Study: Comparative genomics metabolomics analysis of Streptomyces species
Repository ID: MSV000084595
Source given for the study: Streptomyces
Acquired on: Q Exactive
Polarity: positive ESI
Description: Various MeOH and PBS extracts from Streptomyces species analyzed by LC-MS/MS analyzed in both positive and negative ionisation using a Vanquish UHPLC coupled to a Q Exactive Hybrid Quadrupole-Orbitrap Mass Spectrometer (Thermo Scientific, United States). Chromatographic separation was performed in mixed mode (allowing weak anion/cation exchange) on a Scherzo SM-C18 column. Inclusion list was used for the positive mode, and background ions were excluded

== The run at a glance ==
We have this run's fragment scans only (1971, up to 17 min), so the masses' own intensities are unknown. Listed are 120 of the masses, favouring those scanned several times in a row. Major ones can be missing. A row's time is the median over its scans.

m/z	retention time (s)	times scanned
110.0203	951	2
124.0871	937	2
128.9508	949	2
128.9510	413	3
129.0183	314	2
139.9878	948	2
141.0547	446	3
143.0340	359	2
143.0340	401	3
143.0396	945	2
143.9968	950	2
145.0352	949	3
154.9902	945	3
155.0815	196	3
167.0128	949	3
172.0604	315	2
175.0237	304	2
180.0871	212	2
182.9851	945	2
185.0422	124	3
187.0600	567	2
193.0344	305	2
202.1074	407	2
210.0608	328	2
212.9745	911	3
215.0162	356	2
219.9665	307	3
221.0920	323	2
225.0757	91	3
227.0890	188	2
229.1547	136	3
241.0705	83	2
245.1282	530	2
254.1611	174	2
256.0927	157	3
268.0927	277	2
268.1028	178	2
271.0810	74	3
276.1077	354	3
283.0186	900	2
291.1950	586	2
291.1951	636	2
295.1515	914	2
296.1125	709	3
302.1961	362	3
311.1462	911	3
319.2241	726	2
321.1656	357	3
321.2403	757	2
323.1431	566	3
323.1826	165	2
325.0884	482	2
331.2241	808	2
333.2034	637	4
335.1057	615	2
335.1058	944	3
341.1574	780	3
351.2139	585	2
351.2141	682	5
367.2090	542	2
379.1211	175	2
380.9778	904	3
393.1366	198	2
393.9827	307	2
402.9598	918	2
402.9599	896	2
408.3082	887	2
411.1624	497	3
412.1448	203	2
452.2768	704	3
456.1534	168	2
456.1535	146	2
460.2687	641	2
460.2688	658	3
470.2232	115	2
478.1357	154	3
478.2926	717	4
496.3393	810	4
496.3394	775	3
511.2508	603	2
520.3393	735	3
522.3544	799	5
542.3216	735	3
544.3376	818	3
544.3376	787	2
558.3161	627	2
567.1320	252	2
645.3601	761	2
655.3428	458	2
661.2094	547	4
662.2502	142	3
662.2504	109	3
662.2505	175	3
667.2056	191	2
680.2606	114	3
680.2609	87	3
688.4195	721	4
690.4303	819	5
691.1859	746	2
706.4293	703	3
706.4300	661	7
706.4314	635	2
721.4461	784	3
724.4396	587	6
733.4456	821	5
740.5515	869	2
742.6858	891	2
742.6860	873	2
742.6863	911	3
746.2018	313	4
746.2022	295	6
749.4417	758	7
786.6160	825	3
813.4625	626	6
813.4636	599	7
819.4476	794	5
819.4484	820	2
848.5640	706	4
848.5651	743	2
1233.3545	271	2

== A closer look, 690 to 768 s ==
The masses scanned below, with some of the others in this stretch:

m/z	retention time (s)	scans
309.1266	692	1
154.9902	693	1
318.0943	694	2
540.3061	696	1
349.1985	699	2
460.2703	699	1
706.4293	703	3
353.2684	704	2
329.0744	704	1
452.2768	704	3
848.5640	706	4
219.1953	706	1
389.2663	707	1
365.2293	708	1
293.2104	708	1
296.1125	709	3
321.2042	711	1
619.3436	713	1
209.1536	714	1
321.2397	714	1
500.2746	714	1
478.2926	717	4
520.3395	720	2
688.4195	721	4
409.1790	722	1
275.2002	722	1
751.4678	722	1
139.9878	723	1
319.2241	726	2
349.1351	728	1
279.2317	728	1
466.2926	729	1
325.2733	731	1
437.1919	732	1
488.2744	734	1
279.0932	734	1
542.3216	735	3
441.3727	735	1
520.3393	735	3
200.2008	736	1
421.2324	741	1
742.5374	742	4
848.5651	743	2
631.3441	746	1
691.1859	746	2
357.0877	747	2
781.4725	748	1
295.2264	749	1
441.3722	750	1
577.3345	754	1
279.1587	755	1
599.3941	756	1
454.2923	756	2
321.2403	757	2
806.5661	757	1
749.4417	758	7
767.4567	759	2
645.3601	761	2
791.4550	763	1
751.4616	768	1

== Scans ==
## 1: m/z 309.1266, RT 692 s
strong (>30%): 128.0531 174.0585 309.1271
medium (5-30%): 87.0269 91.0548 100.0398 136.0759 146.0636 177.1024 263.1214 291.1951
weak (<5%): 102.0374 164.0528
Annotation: Likely benzylpenilloic acid, CC1(C)SC(CNC(=O)Cc2ccccc2)NC1C(=O)O (C15H20N2O3S, [M+H]+). Confidence 0.78. Class: Carboxylic acids and derivatives.
Candidates for C15H20N2O3S [M+H]+, with the chance of each:
benzylpenilloic acid, CC1(C)SC(CNC(=O)Cc2ccccc2)NC1C(=O)O (78%)
not listed (22%)
Peak formulas, by exact mass:
m/z 87.0269 C4H7S+
m/z 91.0548 C7H7+ benzyl/tropylium
m/z 100.0398 C4H6NO2+
m/z 102.0374 C4H8NS+
m/z 128.0531 C6H10NS+
m/z 136.0759 C8H10NO+ (piece *NC(=O)Cc1ccccc1)
m/z 146.0636 C6H12NOS+
m/z 164.0528 C9H10NS+
m/z 174.0585 C7H12NO2S+ (piece *CC1NC(C(=O)O)C(C)(C)S1)
m/z 177.1024 C10H13N2O+
m/z 263.1214 C14H19N2OS+ (loss of CH2O2)
m/z 309.1271 C15H21N2O3S+ (precursor)

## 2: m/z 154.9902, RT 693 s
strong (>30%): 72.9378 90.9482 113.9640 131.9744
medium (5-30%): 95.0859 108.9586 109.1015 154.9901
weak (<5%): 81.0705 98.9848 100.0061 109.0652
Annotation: Reads as inorganic or metal-containing ion. Confidence 0.80.

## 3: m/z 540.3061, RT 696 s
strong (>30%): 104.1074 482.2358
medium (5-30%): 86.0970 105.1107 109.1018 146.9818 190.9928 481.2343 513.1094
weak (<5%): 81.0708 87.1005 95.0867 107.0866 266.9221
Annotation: Tentatively the lipid LPC 18:3 (C26H48NO7P, [M+Na]+). Confidence 0.54.
Peak formulas, by exact mass:
m/z 81.0708 C6H9+
m/z 86.0970 C5H12N+
m/z 95.0867 C7H11+
m/z 104.1074 C5H14NO+
m/z 107.0866 C8H11+
m/z 109.1018 C8H13+
m/z 146.9818 C2H5NaO4P+
m/z 481.2343 C23H39NaO7P+ (loss of C3H9N)

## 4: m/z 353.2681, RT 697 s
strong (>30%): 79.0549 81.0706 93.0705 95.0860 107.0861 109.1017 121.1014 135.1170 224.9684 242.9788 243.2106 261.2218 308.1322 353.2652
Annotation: Fragments with one fitting formula: 135.1170 C10H15+, 121.1014 C9H13+, 109.1017 C8H13+, 107.0861 C8H11+, 95.0860 C7H11+, 93.0705 C7H9+, 81.0706 C6H9+, 79.0549 C6H7+.

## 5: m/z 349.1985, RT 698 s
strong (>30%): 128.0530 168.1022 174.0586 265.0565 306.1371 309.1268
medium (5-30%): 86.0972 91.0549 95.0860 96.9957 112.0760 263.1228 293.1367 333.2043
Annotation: Mass differences fit C4H8 to 293.1367. Fragments with one fitting formula: 112.0760 C6H10NO+, 95.0860 C7H11+, 91.0549 C7H7+. Often a marker: 91.0549 (benzyl or tropylium); isomers are possible.

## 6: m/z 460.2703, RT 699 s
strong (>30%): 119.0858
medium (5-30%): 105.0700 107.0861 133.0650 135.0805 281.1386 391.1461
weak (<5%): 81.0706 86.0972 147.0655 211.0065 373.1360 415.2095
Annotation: Fragments with one fitting formula: 135.0805 C9H11O+, 119.0858 C9H11+, 107.0861 C8H11+, 105.0700 C8H9+. Tentative formulas, best first: C26H38NO6+ 0.14.

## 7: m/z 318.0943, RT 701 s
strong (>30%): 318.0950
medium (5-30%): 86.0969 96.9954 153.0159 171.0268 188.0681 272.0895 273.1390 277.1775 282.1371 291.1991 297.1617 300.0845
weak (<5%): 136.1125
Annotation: Ion C14H17NNaO6+, likely [M+Na]+ of C14H17NO6; structure open. Confidence 0.89. Class: Carboxylic acids and derivatives. Another ion of the same compound would help confirm this.
Peak formulas, by exact mass:
m/z 86.0969 C5H12N+
m/z 136.1125 C9H14N+
m/z 153.0159 C5H6NaO4+
m/z 171.0268 C5H8NaO5+
m/z 188.0681 C9H11NNaO2+
m/z 272.0895 C13H15NNaO4+ (loss of CH2O2)
m/z 300.0845 C14H15NNaO5+ (loss of H2O)
m/z 318.0950 C14H17NNaO6+ (precursor)

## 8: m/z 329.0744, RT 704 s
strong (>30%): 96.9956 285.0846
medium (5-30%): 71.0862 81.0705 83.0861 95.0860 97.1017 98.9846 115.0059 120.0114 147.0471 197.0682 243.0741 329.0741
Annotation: Mass differences fit CO2 to 285.0846, C3H2O3 to 243.0741. Fragments with one fitting formula: 97.1017 C7H13+, 95.0860 C7H11+, 83.0861 C6H11+, 81.0705 C6H9+, 71.0862 C5H11+.

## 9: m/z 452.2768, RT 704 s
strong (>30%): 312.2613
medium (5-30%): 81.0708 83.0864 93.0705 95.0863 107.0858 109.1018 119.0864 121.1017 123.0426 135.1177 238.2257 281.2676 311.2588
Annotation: Tentative composition C21H43NO7P+.

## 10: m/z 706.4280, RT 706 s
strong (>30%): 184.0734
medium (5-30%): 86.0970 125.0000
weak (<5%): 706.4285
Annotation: Tentative composition C35H65NO11P+.
Peak formulas, by exact mass:
m/z 86.0970 C5H12N+
m/z 125.0000 C2H6O4P+
m/z 184.0734 C5H15NO4P+
m/z 706.4285 C35H65NO11P+ (precursor)

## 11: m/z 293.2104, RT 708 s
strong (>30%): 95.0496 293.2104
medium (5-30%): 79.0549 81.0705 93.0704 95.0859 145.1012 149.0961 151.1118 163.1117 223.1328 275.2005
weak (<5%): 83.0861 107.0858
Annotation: The ion is C18H29O3+. Confidence 1.00.
Peak formulas, by exact mass:
m/z 79.0549 C6H7+
m/z 81.0705 C6H9+
m/z 83.0861 C6H11+
m/z 93.0704 C7H9+
m/z 95.0496 C6H7O+
m/z 95.0859 C7H11+
m/z 107.0858 C8H11+
m/z 145.1012 C11H13+
m/z 149.0961 C10H13O+
m/z 151.1118 C10H15O+
m/z 163.1117 C11H15O+
m/z 223.1328 C13H19O3+ (loss of C5H10)
m/z 275.2005 C18H27O2+ (loss of H2O)
m/z 293.2104 C18H29O3+ (precursor)

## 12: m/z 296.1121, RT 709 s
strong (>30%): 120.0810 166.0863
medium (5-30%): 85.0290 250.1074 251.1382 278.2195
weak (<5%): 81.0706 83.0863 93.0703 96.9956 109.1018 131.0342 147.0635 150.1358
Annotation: Ion C14H18NO6+, likely [M+H]+ of C14H17NO6; structure open. Confidence 0.95.
Candidates for C14H17NO6 [M+H]+, with the chance of each:
O=C(CCC(O)C(=O)O)NC(Cc1ccccc1)C(=O)O (in silico) (20%)
2-[[(1R)-1-carboxy-2-phenylethyl]amino]pentanedioic acid, O=C(O)CCC(NC(Cc1ccccc1)C(=O)O)C(=O)O (3%)
not listed (77%)
Peak formulas, by exact mass:
m/z 81.0706 C6H9+
m/z 85.0290 C4H5O2+
m/z 120.0810 C8H10N+
m/z 131.0342 C5H7O4+
m/z 166.0863 C9H12NO2+
m/z 250.1074 C13H16NO4+ (loss of CH2O2)

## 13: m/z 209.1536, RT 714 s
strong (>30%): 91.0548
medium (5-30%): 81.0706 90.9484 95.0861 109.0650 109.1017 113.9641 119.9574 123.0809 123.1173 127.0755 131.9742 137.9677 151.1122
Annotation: Ion C13H21O2+, likely [M+H]+ of C13H20O2; structure open. Confidence 0.93.
Peak formulas, by exact mass:
m/z 81.0706 C6H9+
m/z 91.0548 C7H7+
m/z 95.0861 C7H11+
m/z 109.0650 C7H9O+
m/z 109.1017 C8H13+
m/z 123.0809 C8H11O+ (loss of C5H10O)
m/z 123.1173 C9H15+ (loss of C4H6O2)
m/z 127.0755 C7H11O2+ (loss of C6H10)
m/z 151.1122 C10H15O+ (loss of C3H6O)

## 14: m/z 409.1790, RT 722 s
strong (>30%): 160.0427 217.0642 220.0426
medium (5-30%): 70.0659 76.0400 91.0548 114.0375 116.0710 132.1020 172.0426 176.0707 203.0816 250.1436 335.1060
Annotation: Tentative composition C20H29N2O5S+. Confidence 0.54.
Candidates for C20H28N2O5S [M+H]+, with the chance of each:
CCCCOC(=O)C(NC(=O)Cc1ccccc1)C1NC(C(=O)O)C(C)(C)S1 (in silico) (13%)
not listed (87%)
Peak formulas, by exact mass:
m/z 70.0659 C4H8N+
m/z 76.0400 C2H6NO2+
m/z 91.0548 C7H7+
m/z 114.0375 C5H8NS+
m/z 116.0710 C5H10NO2+
m/z 132.1020 C6H14NO2+
m/z 160.0427 C6H10NO2S+
m/z 172.0426 C7H10NO2S+
m/z 176.0707 C10H10NO2+
m/z 203.0816 C11H11N2O2+
m/z 217.0642 C8H13N2O3S+
m/z 220.0426 C11H10NO2S+
m/z 250.1436 C14H20NO3+
m/z 335.1060 C16H19N2O4S+ (loss of C4H10O)

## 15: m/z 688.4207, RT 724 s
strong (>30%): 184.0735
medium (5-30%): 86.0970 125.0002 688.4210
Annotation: Ion C35H63NO10P+, likely [M+H]+ of C35H62NO10P; structure open. Confidence 0.85.
Peak formulas, by exact mass:
m/z 86.0970 C5H12N+
m/z 125.0002 C2H6O4P+
m/z 184.0735 C5H15NO4P+
m/z 688.4210 C35H63NO10P+ (precursor)

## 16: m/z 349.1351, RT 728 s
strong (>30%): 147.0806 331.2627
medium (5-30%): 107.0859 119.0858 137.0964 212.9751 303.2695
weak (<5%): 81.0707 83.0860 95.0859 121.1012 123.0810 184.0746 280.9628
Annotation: The ion is C22H22O2P+.

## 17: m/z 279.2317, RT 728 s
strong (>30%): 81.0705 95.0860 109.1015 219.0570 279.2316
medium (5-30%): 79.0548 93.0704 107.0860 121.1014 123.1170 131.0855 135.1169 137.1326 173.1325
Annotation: The ion is C18H31O2+. Confidence 1.00.
Peak formulas, by exact mass:
m/z 79.0548 C6H7+
m/z 81.0705 C6H9+
m/z 93.0704 C7H9+
m/z 95.0860 C7H11+
m/z 107.0860 C8H11+
m/z 109.1015 C8H13+
m/z 121.1014 C9H13+
m/z 123.1170 C9H15+
m/z 131.0855 C10H11+
m/z 135.1169 C10H15+
m/z 137.1326 C10H17+
m/z 279.2316 C18H31O2+ (precursor)

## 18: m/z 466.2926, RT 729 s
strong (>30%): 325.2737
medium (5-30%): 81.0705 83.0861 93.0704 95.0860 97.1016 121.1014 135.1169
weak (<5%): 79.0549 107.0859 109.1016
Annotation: Fragments are those of a lysophosphatidylethanolamine. Mass fits LPE 17:1, C22H44NO7P, as [M+H]+.
Peak formulas, by exact mass:
m/z 81.0705 C6H9+
m/z 83.0861 C6H11+
m/z 93.0704 C7H9+
m/z 95.0860 C7H11+
m/z 97.1016 C7H13+
m/z 107.0859 C8H11+
m/z 109.1016 C8H13+
m/z 121.1014 C9H13+
m/z 135.1169 C10H15+
m/z 325.2737 C20H37O3+

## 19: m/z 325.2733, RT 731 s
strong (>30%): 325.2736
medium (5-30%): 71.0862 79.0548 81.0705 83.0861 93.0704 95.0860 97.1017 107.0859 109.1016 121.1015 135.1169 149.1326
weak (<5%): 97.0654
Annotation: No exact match. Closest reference: MG 16:1 ([M+H-H2O]+ 311.2581), shifted by +14.0157 (+CH2). (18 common, 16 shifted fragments) That gives C20H37O3+. Probably one more CH2 (methylated form or homolog); the site is not known.
Peak formulas, by exact mass:
m/z 71.0862 C5H11+
m/z 79.0548 C6H7+
m/z 81.0705 C6H9+
m/z 83.0861 C6H11+
m/z 93.0704 C7H9+
m/z 95.0860 C7H11+
m/z 97.0654 C6H9O+
m/z 97.1017 C7H13+
m/z 107.0859 C8H11+
m/z 109.1016 C8H13+
m/z 121.1015 C9H13+
m/z 135.1169 C10H15+
m/z 149.1326 C11H17+
m/z 325.2736 C20H37O3+ (precursor)

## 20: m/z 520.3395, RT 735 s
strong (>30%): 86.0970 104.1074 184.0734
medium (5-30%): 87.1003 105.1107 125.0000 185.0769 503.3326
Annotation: Level 3: LPC 18:2 | C26H50NO7P | [M+H]+.
Peak formulas, by exact mass:
m/z 86.0970 C5H12N+
m/z 104.1074 C5H14NO+
m/z 125.0000 C2H6O4P+
m/z 184.0734 C5H15NO4P+

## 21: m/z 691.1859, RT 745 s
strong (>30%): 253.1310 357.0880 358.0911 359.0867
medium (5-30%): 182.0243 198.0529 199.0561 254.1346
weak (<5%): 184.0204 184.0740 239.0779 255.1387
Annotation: Tentative composition C32H36N4NaO8S2+. Confidence 0.80.
Peak formulas, by exact mass:
m/z 198.0529 C10H9NNaO2+

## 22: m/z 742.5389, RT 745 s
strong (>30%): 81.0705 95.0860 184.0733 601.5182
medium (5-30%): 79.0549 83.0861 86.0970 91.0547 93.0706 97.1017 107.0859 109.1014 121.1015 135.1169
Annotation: The ion is C41H77NO8P+. Confidence 1.00. Class: Glycerophospholipids.
Peak formulas, by exact mass:
m/z 79.0549 C6H7+
m/z 81.0705 C6H9+
m/z 83.0861 C6H11+
m/z 86.0970 C5H12N+
m/z 91.0547 C7H7+
m/z 93.0706 C7H9+
m/z 95.0860 C7H11+
m/z 97.1017 C7H13+
m/z 107.0859 C8H11+
m/z 109.1014 C8H13+
m/z 121.1015 C9H13+
m/z 135.1169 C10H15+
m/z 184.0733 C5H15NO4P+

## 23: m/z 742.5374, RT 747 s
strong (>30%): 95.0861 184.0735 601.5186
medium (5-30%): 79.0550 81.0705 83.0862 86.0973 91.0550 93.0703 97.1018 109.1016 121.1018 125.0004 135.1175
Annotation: The ion is C41H77NO8P+. Confidence 1.00. Class: Glycerophospholipids.
Peak formulas, by exact mass:
m/z 79.0550 C6H7+
m/z 81.0705 C6H9+
m/z 83.0862 C6H11+
m/z 86.0973 C5H12N+
m/z 91.0550 C7H7+
m/z 93.0703 C7H9+
m/z 95.0861 C7H11+
m/z 97.1018 C7H13+
m/z 109.1016 C8H13+
m/z 121.1018 C9H13+
m/z 125.0004 C2H6O4P+
m/z 135.1175 C10H15+
m/z 184.0735 C5H15NO4P+

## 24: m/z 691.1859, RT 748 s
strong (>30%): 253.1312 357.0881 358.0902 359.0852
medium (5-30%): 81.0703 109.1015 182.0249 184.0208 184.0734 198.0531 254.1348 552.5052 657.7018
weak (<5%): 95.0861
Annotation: Tentative composition C32H36N4NaO8S2+. Confidence 0.80.
Peak formulas, by exact mass:
m/z 81.0703 C6H9+
m/z 95.0861 C7H11+
m/z 109.1015 C8H13+
m/z 198.0531 C10H9NNaO2+

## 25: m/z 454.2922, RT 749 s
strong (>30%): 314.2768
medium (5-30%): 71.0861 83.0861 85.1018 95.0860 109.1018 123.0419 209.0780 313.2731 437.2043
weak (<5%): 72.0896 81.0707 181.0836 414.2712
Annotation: Tentative composition C21H45NO7P+.

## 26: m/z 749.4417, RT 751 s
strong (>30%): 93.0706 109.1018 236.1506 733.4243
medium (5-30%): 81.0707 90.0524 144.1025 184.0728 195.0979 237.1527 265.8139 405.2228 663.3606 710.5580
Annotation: Fragments with one fitting formula: 144.1025 C7H14NO2+, 109.1018 C8H13+, 93.0706 C7H9+.

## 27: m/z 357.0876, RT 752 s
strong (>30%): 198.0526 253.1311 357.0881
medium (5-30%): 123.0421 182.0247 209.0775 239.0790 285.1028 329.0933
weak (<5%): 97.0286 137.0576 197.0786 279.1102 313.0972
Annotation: [M+Na]+ of C16H18N2O4S; a weak lead is Penicillin G, CC1(C)SC2C(NC(=O)Cc3ccccc3)C(=O)N2C1C(=O)O or something close to it. Confidence 0.63. Class: Peptidomimetics.
Peak formulas, by exact mass:
m/z 97.0286 C5H5O2+
m/z 123.0421 C5H8NaO2+
m/z 137.0576 C6H10NaO2+
m/z 198.0526 C10H9NNaO2+
m/z 239.0790 C12H12N2NaO2+
m/z 253.1311 C14H18N2NaO+
m/z 329.0933 C15H18N2NaO3S+ (loss of CO)
m/z 357.0881 C16H18N2NaO4S+ (precursor)

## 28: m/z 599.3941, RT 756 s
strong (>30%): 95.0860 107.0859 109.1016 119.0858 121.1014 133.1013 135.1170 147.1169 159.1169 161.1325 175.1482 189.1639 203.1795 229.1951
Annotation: The ion is C36H55O7+. Confidence 1.00.
Peak formulas, by exact mass:
m/z 95.0860 C7H11+
m/z 107.0859 C8H11+
m/z 109.1016 C8H13+
m/z 119.0858 C9H11+
m/z 121.1014 C9H13+
m/z 133.1013 C10H13+
m/z 135.1170 C10H15+
m/z 147.1169 C11H15+
m/z 159.1169 C12H15+
m/z 161.1325 C12H17+
m/z 175.1482 C13H19+
m/z 189.1639 C14H21+
m/z 203.1795 C15H23+
m/z 229.1951 C17H25+

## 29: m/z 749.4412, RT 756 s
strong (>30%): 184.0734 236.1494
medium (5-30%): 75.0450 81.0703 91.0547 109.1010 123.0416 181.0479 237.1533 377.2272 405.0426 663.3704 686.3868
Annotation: Fragments with one fitting formula: 109.1010 C8H13+, 91.0547 C7H7+, 81.0703 C6H9+. Often a marker: 91.0547 (benzyl or tropylium); isomers are possible.

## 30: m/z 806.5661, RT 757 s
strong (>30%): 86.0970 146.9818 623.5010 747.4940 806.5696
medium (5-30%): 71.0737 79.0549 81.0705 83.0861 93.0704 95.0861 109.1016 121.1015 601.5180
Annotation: Ion C44H82NNaO8P+, likely [M+Na]+ of C44H82NO8P; structure open. Confidence 0.83.
Peak formulas, by exact mass:
m/z 79.0549 C6H7+
m/z 81.0705 C6H9+
m/z 83.0861 C6H11+
m/z 86.0970 C5H12N+
m/z 93.0704 C7H9+
m/z 95.0861 C7H11+
m/z 109.1016 C8H13+
m/z 121.1015 C9H13+
m/z 146.9818 C2H5NaO4P+
m/z 601.5180 C37H70NaO4+
m/z 747.4940 C41H73NaO8P+ (loss of C3H9N)
m/z 806.5696 C44H82NNaO8P+ (precursor)

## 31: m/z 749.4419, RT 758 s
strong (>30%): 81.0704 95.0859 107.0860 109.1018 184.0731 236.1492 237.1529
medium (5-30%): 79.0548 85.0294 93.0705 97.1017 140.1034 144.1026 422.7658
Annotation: Fragments with one fitting formula: 144.1026 C7H14NO2+, 109.1018 C8H13+, 107.0860 C8H11+, 97.1017 C7H13+, 95.0859 C7H11+, 93.0705 C7H9+, 81.0704 C6H9+, 79.0548 C6H7+.

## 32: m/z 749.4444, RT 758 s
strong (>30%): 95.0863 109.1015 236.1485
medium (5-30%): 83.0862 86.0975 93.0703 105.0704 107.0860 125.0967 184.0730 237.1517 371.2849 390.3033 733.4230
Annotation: Fragments with one fitting formula: 125.0967 C8H13O+, 109.1015 C8H13+, 107.0860 C8H11+, 105.0704 C8H9+, 95.0863 C7H11+, 93.0703 C7H9+, 83.0862 C6H11+.

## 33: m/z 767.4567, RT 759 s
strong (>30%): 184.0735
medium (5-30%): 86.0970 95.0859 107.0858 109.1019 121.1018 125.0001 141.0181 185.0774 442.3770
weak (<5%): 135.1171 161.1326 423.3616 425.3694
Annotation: Fragments with one fitting formula: 121.1018 C9H13+, 109.1019 C8H13+, 107.0858 C8H11+, 95.0859 C7H11+, 86.0970 C5H12N+.

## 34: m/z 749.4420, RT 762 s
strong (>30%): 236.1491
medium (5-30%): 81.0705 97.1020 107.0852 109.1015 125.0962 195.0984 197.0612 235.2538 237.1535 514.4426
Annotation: Fragments with one fitting formula: 125.0962 C8H13O+, 109.1015 C8H13+, 81.0705 C6H9+.

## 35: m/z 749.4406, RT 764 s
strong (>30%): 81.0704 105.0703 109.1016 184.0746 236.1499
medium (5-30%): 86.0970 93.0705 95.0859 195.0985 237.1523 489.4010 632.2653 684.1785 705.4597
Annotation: Fragments with one fitting formula: 109.1016 C8H13+, 105.0703 C8H9+, 95.0859 C7H11+, 93.0705 C7H9+, 86.0970 C5H12N+, 81.0704 C6H9+.

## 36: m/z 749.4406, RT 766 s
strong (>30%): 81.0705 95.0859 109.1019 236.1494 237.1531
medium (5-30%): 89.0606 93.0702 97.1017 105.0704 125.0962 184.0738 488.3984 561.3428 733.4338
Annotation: Fragments with one fitting formula: 125.0962 C8H13O+, 109.1019 C8H13+, 105.0704 C8H9+, 97.1017 C7H13+, 95.0859 C7H11+, 93.0702 C7H9+, 81.0705 C6H9+.

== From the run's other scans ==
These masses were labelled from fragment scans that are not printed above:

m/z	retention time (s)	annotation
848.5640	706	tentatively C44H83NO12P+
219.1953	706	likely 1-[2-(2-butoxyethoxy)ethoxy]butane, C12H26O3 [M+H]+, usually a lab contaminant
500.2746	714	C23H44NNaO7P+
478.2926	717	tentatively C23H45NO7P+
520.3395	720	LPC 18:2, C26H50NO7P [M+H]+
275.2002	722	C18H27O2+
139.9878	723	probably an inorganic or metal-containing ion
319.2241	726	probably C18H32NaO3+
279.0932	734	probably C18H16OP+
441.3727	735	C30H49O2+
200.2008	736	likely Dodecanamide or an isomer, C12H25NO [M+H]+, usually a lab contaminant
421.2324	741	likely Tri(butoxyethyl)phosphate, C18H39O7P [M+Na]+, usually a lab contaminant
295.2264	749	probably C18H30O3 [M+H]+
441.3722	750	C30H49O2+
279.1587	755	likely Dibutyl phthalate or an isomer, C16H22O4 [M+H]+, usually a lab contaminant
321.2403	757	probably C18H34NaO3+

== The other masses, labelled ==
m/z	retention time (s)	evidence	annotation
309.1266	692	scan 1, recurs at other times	likely benzylpenilloic acid, C15H20N2O3S [M+H]+ (perhaps background, or a peak's tail)
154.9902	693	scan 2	probably an inorganic or metal-containing ion
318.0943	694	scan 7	probably C14H17NO6 [M+Na]+
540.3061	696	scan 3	tentatively LPC 18:3, C26H48NO7P [M+Na]+
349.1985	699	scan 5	unknown
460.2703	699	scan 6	unknown
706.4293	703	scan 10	tentatively C35H65NO11P+
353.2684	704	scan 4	unknown
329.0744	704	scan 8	unknown
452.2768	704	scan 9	tentatively C21H43NO7P+
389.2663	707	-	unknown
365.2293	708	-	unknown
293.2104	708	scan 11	C18H29O3+
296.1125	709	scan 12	probably C14H17NO6 [M+H]+
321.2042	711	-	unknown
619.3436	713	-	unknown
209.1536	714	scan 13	probably C13H20O2 [M+H]+
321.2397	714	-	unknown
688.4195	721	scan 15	probably C35H62NO10P [M+H]+
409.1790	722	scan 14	tentatively C20H29N2O5S+
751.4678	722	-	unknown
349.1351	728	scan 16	probably C22H22O2P+
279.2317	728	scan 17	C18H31O2+
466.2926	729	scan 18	LPE 17:1, C22H44NO7P [M+H]+
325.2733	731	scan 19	C20H37O3+
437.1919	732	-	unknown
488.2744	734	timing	probably [M+Na]+ of the molecule that gives 466.2926 (LPE 17:1)
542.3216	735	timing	probably [M+Na]+ of the molecule that gives 520.3393 (LPC 18:2)
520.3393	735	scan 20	LPC 18:2, C26H50NO7P [M+H]+
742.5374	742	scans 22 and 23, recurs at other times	C41H77NO8P+ (perhaps background, or a peak's tail)
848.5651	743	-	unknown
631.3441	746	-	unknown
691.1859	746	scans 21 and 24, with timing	probably [2M+Na]+ of the molecule that gives 357.0877 (tentatively Penicillin G or an isomer)
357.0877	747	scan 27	tentatively Penicillin G or an isomer, C16H18N2O4S [M+Na]+
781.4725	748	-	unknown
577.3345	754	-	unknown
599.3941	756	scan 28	C36H55O7+
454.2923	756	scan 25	tentatively C21H45NO7P+
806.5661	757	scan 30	probably C44H82NO8P [M+Na]+
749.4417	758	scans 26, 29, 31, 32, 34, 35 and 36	unknown
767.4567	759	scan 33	unknown
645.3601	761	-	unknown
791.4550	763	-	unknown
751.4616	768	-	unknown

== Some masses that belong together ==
- At 729 s, 2 masses probably come from one molecule, LPE 17:1 (C22H44NO7P): 466.2926 [M+H]+ and 488.2744 [M+Na]+.
- At 735 s, 2 masses probably come from one molecule, LPC 18:2 (C26H50NO7P): 520.3393 [M+H]+ and 542.3216 [M+Na]+.
- At 747 s, 2 masses probably come from one molecule, tentatively Penicillin G or an isomer (C16H18N2O4S): 357.0877 [M+Na]+ and 691.1859 [2M+Na]+.